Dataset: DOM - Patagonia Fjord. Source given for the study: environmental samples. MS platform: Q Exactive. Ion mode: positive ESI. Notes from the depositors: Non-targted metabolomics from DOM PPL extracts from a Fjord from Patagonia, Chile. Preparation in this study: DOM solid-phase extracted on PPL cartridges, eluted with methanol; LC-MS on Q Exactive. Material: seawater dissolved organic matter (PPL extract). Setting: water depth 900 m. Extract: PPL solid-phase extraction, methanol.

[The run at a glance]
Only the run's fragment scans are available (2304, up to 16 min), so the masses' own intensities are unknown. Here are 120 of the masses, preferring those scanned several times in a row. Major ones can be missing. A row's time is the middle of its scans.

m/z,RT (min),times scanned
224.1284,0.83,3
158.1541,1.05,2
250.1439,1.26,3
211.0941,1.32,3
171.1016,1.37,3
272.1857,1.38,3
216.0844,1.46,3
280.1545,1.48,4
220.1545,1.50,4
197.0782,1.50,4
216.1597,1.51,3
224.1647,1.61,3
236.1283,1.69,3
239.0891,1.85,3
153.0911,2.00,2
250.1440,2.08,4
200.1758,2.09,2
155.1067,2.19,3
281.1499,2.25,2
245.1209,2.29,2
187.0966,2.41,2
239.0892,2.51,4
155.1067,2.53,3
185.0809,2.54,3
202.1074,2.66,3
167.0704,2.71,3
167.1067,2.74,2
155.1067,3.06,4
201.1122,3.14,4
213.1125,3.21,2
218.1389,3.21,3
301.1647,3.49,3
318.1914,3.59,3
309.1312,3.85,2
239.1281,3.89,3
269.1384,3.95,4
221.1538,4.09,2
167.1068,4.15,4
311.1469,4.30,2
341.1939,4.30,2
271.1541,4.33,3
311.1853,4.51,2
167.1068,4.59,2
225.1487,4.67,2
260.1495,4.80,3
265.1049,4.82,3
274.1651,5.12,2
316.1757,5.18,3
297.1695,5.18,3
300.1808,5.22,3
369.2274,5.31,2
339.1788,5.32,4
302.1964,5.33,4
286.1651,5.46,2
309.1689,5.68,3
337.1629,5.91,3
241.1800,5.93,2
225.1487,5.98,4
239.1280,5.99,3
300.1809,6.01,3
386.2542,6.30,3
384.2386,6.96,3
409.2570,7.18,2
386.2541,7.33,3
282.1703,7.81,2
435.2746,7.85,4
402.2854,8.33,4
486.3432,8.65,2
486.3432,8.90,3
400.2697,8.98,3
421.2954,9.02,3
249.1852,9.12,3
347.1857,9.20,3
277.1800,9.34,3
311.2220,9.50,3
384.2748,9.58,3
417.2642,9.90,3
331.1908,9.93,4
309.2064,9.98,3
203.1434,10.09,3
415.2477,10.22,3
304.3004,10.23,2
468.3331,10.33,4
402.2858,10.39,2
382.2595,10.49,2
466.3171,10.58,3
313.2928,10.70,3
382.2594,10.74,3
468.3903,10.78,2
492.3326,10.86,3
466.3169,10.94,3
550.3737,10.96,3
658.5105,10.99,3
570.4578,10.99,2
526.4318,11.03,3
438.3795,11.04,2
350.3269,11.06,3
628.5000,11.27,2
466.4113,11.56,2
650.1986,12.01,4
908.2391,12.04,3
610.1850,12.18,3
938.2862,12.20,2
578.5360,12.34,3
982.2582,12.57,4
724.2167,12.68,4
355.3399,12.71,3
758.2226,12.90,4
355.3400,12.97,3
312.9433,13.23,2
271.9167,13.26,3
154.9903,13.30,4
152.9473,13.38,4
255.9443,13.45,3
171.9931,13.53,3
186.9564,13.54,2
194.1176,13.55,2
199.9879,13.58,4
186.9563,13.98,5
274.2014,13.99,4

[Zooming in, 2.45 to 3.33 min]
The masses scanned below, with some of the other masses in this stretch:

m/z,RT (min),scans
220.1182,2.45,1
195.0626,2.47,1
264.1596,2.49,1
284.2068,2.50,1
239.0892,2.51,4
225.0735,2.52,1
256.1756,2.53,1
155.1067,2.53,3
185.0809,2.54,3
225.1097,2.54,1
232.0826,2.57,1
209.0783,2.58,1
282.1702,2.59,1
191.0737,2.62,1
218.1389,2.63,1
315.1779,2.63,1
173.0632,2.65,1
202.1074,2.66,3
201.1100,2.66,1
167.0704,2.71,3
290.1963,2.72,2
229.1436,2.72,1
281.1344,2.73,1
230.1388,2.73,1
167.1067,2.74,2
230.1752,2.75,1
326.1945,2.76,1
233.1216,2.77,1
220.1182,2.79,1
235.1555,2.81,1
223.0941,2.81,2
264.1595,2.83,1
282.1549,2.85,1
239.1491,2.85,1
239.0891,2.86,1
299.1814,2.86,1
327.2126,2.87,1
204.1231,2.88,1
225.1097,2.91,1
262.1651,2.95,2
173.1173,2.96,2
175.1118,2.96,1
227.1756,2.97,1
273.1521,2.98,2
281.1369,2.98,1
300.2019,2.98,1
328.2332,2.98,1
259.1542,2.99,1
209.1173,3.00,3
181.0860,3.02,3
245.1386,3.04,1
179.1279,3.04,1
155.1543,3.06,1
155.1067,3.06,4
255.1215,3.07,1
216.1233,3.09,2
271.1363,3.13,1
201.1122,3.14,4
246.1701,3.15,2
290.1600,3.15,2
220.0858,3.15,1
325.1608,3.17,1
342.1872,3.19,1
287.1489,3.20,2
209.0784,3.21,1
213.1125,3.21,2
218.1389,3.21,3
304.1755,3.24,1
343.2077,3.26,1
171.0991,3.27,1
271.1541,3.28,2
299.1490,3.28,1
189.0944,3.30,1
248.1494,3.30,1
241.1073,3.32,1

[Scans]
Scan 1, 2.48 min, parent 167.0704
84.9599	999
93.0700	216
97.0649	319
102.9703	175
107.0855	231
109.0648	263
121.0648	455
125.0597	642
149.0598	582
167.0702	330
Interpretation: Losses from the precursor: H2O to 149.0598, C2H2O to 125.0597, C2H2O3 to 93.0700. C9H11O3+; most likely C9H10O3 as [M+H]+. No structure assigned. Estimated probability 0.84.
Structure candidates for C9H10O3 [M+H]+, most likely first:
- 6% 3-phenyllactic acid, O=C(O)C(O)Cc1ccccc1
- 4% 3-[5-(hydroxymethyl)furan-2-yl]-2-methylprop-2-enal, CC(C=O)=Cc1ccc(CO)o1
- 90% other

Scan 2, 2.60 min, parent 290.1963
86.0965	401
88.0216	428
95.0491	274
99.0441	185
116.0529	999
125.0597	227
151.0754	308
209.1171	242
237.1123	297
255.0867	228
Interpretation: By mass alone: 99.0441 C5H7O2+, 86.0965 C5H12N+. Commonly read as 86.0965 (leucine or isoleucine immonium), though other structures fit. Formula: undetermined. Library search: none.

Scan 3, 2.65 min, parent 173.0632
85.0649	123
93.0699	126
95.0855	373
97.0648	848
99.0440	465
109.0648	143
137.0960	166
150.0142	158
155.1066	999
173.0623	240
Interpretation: Tentative composition C8H13O2S+. Estimated probability 0.53.

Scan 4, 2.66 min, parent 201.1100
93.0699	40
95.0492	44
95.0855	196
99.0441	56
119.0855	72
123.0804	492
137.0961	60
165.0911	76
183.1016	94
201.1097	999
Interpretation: Tentative composition C6H13N6O2+. Another ion of the same compound would help confirm this.

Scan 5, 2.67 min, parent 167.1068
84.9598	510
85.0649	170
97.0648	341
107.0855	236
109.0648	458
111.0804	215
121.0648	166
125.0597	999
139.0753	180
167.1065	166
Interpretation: Losses from the precursor: C2H4 to 139.0753, C3H6 to 125.0597, C2H4O2 to 107.0855. C10H15O2+; most likely C10H14O2 as [M+H]+. No structure assigned. Estimated probability 0.74.

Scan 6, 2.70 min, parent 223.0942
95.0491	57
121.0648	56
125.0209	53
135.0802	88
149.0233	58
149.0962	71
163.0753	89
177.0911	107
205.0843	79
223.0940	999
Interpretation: Losses from the precursor: H2O to 205.0843. Tentative composition C10H16NaO4+. Estimated probability 0.68.

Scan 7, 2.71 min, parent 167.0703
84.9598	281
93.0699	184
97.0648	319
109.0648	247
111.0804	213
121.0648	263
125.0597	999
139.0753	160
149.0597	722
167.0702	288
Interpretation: Composition C9H11O3+; not identified further. Estimated probability 1.00.

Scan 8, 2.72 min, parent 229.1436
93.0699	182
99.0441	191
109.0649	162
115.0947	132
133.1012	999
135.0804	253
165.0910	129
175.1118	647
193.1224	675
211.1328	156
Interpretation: C12H21O4+; most likely C12H20O4 as [M+H]+. No structure assigned. Estimated probability 0.87.

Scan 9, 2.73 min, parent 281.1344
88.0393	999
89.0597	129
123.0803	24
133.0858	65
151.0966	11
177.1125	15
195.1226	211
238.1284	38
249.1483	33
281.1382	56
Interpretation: C10H21N2O7+; most likely C10H20N2O7 as [M+H]+. No structure assigned. Estimated probability 0.96. Likely class: Carboxylic acids and derivatives.
Structure candidates for C10H20N2O7 [M+H]+, most likely first:
- 35% 2-[2-[2-(2-carbamoyloxyethoxy)ethoxy]ethoxy]ethyl carbamate, NC(=O)OCCOCCOCCOCCOC(N)=O
- 12% NC(=O)NC(=O)OCCOCCOCCOCCO (in silico)
- 53% other

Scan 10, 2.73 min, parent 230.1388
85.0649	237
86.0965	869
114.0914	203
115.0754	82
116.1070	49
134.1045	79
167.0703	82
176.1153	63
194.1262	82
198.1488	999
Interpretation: Composition C11H20NO4+; not identified further. Estimated probability 0.98.

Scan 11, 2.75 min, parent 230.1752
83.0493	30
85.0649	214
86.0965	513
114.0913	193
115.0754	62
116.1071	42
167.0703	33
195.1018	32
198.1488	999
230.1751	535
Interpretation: C12H24NO3+; most likely C12H23NO3 as [M+H]+. No structure assigned. Estimated probability 0.86.

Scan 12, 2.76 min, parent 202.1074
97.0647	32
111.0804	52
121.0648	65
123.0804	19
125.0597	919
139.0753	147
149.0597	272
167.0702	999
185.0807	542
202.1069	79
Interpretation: Composition C9H16NO4+; not identified further. Estimated probability 1.00.

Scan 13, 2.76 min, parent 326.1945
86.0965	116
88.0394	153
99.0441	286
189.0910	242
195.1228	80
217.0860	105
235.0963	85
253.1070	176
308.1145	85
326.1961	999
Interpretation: By mass alone: 99.0441 C5H7O2+, 88.0394 C3H6NO2+, 86.0965 C5H12N+. Commonly read as 86.0965 (leucine or isoleucine immonium), though other structures fit. Formula: undetermined. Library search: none.

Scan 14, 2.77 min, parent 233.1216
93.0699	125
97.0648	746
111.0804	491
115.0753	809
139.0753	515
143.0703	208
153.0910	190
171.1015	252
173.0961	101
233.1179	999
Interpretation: By mass alone: 171.1015 C9H15O3+, 143.0703 C7H11O3+, 115.0753 C6H11O2+, 111.0804 C7H11O+, 97.0648 C6H9O+. Ranked ion formulas (unconfirmed): C11H21O3S+, score 0.30. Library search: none.

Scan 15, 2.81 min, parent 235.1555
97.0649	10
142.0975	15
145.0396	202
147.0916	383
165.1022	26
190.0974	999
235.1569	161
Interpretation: Losses from the precursor: C2H7N to 190.0974. By mass alone: 147.0916 C9H11N2+. Ranked ion formulas (unconfirmed): C12H19N4O+, score 0.68. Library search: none.

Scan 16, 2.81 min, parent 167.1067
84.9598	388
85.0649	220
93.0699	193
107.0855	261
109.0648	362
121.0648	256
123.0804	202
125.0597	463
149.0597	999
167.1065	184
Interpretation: Losses from the precursor: C3H6 to 125.0597, C2H4O2 to 107.0855. C10H15O2+; most likely C10H14O2 as [M+H]+. No structure assigned. Estimated probability 0.83.

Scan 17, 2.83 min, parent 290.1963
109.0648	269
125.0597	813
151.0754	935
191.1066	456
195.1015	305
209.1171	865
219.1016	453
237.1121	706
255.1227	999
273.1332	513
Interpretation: Formula: undetermined. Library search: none.

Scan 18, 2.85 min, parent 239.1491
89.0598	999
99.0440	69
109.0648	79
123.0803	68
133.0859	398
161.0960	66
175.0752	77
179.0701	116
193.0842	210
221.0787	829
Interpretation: [M+H]+ of C10H22O6; best candidate, uncertain: pentaethylene glycol, OCCOCCOCCOCCOCCO. Estimated probability 0.51.
Structure candidates for C10H22O6 [M+H]+, most likely first:
- 51% pentaethylene glycol, OCCOCCOCCOCCOCCO
- 49% other

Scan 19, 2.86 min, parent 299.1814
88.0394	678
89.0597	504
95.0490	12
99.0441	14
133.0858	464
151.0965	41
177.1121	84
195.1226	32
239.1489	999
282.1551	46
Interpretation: Likely NC(=O)OCCOCCOCCOCCOCCO (C11H23NO7, [M+NH4]+). Estimated probability 0.74.
Structure candidates for C11H23NO7 [M+NH4]+, most likely first:
- 74% NC(=O)OCCOCCOCCOCCOCCO
- 26% other

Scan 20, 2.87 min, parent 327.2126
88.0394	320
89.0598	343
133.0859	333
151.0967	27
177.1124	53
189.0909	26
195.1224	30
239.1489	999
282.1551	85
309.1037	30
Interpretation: C13H31N2O7+; most likely C13H27NO7 as [M+NH4]+. No structure assigned. Estimated probability 0.79.

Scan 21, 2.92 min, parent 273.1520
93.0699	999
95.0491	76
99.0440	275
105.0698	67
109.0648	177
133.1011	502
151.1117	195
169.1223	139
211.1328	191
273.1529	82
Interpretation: Tentative composition C14H25O3S+. Estimated probability 0.76.

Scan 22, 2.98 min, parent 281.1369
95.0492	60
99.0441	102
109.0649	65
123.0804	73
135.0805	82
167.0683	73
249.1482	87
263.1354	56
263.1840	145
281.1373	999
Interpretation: Composition C13H22NaO5+; not identified further. Another ion of the same compound would help confirm this. Estimated probability 0.95.

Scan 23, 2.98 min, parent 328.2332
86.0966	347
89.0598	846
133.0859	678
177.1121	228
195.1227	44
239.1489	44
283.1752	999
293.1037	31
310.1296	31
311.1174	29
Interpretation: Losses from the precursor: C2H7N to 283.1752. Tentative composition C14H34NO7+. Estimated probability 0.90. Likely class: Organooxygen compounds.

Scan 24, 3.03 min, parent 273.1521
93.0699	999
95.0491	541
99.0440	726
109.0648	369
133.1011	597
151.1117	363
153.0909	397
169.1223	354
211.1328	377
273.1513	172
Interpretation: Tentative composition C14H25O3S+. Estimated probability 0.76.

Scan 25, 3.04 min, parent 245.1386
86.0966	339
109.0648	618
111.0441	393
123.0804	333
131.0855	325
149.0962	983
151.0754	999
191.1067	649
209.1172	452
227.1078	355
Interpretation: Losses from the precursor: 2 H2O to 209.1172, 3 H2O to 191.1067. By mass alone: 111.0441 C6H7O2+, 109.0648 C7H9O+, 86.0966 C5H12N+. Commonly read as 86.0966 (leucine or isoleucine immonium), though other structures fit. Formula: undetermined. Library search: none.

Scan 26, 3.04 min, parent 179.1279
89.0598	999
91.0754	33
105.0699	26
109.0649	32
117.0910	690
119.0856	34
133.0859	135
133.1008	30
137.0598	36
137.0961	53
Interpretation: [M+H]+ of C8H18O4; a weak lead is 2-[2-(2-Ethoxyethoxy)ethoxy]ethanol, CCOCCOCCOCCO or something close to it. Estimated probability 0.56.
Structure candidates for C8H18O4 [M+H]+, most likely first:
- 28% 2-[2-(2-Ethoxyethoxy)ethoxy]ethanol, CCOCCOCCOCCO
- 72% other

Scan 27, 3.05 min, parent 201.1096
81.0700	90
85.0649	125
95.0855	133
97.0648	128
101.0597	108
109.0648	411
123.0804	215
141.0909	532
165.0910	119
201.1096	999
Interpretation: Tentative composition C6H13N6O2+. Another ion of the same compound would help confirm this.

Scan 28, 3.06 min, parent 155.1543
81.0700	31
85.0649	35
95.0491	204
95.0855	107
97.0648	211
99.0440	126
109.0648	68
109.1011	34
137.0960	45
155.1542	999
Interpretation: By mass alone: 109.1011 C8H13+, 95.0855 C7H11+, 81.0700 C6H9+. Formula: undetermined. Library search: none.

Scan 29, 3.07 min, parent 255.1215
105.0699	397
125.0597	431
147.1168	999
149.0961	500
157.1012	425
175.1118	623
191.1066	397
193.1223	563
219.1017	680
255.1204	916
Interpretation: By mass alone: 157.1012 C12H13+, 147.1168 C11H15+, 125.0597 C7H9O2+, 105.0699 C8H9+. Formula: undetermined. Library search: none.

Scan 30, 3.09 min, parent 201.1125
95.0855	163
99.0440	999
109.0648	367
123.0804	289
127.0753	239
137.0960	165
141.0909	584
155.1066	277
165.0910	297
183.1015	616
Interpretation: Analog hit: 3-hydroxy-4-decenoic acid | CCCCCC=CC(O)CC(=O)O | [M+H-H2O]+ | delta +31.9898 | +O2. That gives C10H17O4+. The formula is firmer than the structure.

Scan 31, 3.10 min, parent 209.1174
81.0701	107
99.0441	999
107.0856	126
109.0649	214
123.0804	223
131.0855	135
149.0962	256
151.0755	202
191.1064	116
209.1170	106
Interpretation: Composition C12H17O3+; not identified further. Estimated probability 1.00.

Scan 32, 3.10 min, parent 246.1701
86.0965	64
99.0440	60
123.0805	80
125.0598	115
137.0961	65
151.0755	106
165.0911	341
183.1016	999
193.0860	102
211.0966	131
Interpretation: Tentative composition C12H24NO4+. Estimated probability 0.88.

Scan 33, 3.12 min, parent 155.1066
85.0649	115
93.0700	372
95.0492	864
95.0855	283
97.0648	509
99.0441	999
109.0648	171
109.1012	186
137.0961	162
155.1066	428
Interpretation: Composition C9H15O2+; not identified further. Possibly formed in the source. Estimated probability 1.00.

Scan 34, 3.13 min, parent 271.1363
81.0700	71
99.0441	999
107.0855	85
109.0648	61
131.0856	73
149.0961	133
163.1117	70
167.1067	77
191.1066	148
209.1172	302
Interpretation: By mass alone: 163.1117 C11H15O+, 109.0648 C7H9O+, 107.0855 C8H11+, 99.0441 C5H7O2+, 81.0700 C6H9+. Ranked ion formulas (unconfirmed): C14H23O3S+, score 0.81. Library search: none.

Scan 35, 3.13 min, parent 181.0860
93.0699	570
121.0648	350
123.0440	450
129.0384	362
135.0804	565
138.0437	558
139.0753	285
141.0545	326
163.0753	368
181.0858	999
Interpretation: Composition C10H13O3+; not identified further. Estimated probability 1.00.

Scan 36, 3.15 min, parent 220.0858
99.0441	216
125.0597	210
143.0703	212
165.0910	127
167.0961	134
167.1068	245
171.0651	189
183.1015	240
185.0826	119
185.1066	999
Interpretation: By mass alone: 143.0703 C7H11O3+, 125.0597 C7H9O2+, 99.0441 C5H7O2+. Formula: undetermined. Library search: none.

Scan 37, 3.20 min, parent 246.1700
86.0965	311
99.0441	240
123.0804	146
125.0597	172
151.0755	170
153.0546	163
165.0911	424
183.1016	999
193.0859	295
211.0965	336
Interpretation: Tentative composition C12H24NO4+. Estimated probability 0.88.

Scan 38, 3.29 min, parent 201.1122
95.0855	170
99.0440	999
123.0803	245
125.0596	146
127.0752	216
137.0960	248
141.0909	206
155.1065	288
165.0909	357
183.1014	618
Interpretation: C10H17O4+; most likely C10H16O4 as [M+H]+. No structure assigned. Estimated probability 0.92.
Structure candidates for C10H16O4 [M+H]+, most likely first:
- 31% 6,9-dioxo-decanoic acid, CC(=O)CCC(=O)CCCCC(=O)O
- 69% other

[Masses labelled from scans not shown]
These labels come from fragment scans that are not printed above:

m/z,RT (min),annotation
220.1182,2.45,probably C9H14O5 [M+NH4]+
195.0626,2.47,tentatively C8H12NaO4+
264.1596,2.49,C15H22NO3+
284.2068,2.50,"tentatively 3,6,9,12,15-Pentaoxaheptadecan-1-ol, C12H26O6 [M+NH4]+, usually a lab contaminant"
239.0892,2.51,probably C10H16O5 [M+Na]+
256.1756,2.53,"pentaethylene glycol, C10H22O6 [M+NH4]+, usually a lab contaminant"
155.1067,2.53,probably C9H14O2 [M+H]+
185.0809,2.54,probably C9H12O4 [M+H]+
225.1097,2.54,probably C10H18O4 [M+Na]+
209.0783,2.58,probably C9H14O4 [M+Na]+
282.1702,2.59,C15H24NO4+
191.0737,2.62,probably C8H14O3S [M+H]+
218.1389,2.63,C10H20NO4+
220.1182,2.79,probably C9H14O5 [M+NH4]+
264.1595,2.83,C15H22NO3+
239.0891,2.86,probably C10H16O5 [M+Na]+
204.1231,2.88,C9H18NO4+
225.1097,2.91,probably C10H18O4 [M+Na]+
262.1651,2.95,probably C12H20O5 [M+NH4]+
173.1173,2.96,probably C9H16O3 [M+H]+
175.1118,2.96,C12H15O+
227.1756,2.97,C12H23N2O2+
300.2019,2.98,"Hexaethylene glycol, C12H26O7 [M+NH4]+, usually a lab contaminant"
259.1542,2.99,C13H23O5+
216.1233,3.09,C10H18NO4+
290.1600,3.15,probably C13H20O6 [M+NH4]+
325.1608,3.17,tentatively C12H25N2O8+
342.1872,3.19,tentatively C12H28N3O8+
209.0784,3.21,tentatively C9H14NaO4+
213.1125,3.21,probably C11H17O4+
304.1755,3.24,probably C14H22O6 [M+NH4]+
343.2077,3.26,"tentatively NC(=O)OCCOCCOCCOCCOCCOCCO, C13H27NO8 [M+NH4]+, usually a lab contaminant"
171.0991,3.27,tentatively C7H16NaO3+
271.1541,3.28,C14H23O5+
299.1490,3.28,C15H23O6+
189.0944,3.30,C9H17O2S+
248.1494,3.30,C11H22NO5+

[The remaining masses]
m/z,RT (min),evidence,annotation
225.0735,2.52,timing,probably [M+Na]+ of the molecule that gives 220.1182 (C9H14O5)
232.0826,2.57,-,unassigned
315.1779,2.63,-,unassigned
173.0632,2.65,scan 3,tentatively C8H13O2S+
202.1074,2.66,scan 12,C9H16NO4+
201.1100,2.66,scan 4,tentatively C6H13N6O2+
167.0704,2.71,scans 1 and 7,probably C9H10O3 [M+H]+
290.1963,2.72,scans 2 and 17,unassigned
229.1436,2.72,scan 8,probably C12H20O4 [M+H]+
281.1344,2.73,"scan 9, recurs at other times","probably C10H20N2O7 [M+H]+ (perhaps background, or a peak's tail)"
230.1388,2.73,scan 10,C11H20NO4+
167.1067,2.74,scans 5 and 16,probably C10H14O2 [M+H]+
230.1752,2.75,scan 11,probably C12H23NO3 [M+H]+
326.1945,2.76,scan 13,unassigned
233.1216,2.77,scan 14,unassigned
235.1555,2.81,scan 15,unassigned
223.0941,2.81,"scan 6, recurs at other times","tentatively C10H16NaO4+ (perhaps background, or a peak's tail)"
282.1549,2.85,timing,"probably [M+H]+ of the molecule that gives 299.1814 (likely NC(=O)OCCOCCOCCOCCOCCO), usually a lab contaminant"
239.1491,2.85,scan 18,"tentatively pentaethylene glycol, C10H22O6 [M+H]+, usually a lab contaminant"
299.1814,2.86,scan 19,"likely NC(=O)OCCOCCOCCOCCOCCO, C11H23NO7 [M+NH4]+, usually a lab contaminant"
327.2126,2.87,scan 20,probably C13H27NO7 [M+NH4]+
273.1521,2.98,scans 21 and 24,tentatively C14H25O3S+
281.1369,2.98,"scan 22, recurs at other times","probably C13H22NaO5+ (perhaps background, or a peak's tail)"
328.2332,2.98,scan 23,tentatively C14H34NO7+
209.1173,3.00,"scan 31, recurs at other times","C12H17O3+ (perhaps background, or a peak's tail)"
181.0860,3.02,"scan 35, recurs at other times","C10H13O3+ (perhaps background, or a peak's tail)"
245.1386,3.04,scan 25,unassigned
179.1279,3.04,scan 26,"tentatively 2-[2-(2-Ethoxyethoxy)ethoxy]ethanol or an isomer, C8H18O4 [M+H]+, usually a lab contaminant"
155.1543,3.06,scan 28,unassigned
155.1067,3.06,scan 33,C9H15O2+
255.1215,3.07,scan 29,unassigned
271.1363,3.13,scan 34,unassigned
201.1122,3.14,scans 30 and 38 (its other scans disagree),probably C10H16O4 [M+H]+
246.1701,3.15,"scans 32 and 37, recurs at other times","tentatively C12H24NO4+ (perhaps background, or a peak's tail)"
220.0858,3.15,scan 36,unassigned
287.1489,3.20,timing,probably [M+H]+ of the molecule that gives 304.1755 (C14H22O6)
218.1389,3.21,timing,probably [M+NH4]+ of the molecule that gives 201.1122 (C10H16O4)
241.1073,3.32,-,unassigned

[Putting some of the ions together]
- At 2.45 min, 2 masses probably come from one molecule, C9H14O5: 220.1182 [M+NH4]+ and 225.0735 [M+Na]+.
- At 2.86 min, 2 masses probably come from one molecule, likely NC(=O)OCCOCCOCCOCCOCCO (C11H23NO7), usually a lab contaminant: 299.1814 [M+NH4]+ and 282.1549 [M+H]+.
- At 3.14 min, 2 masses probably come from one molecule, C10H16O4: 201.1122 [M+H]+ and 218.1389 [M+NH4]+.
- At 3.24 min, 2 masses probably come from one molecule, C14H22O6: 304.1755 [M+NH4]+ and 287.1489 [M+H]+.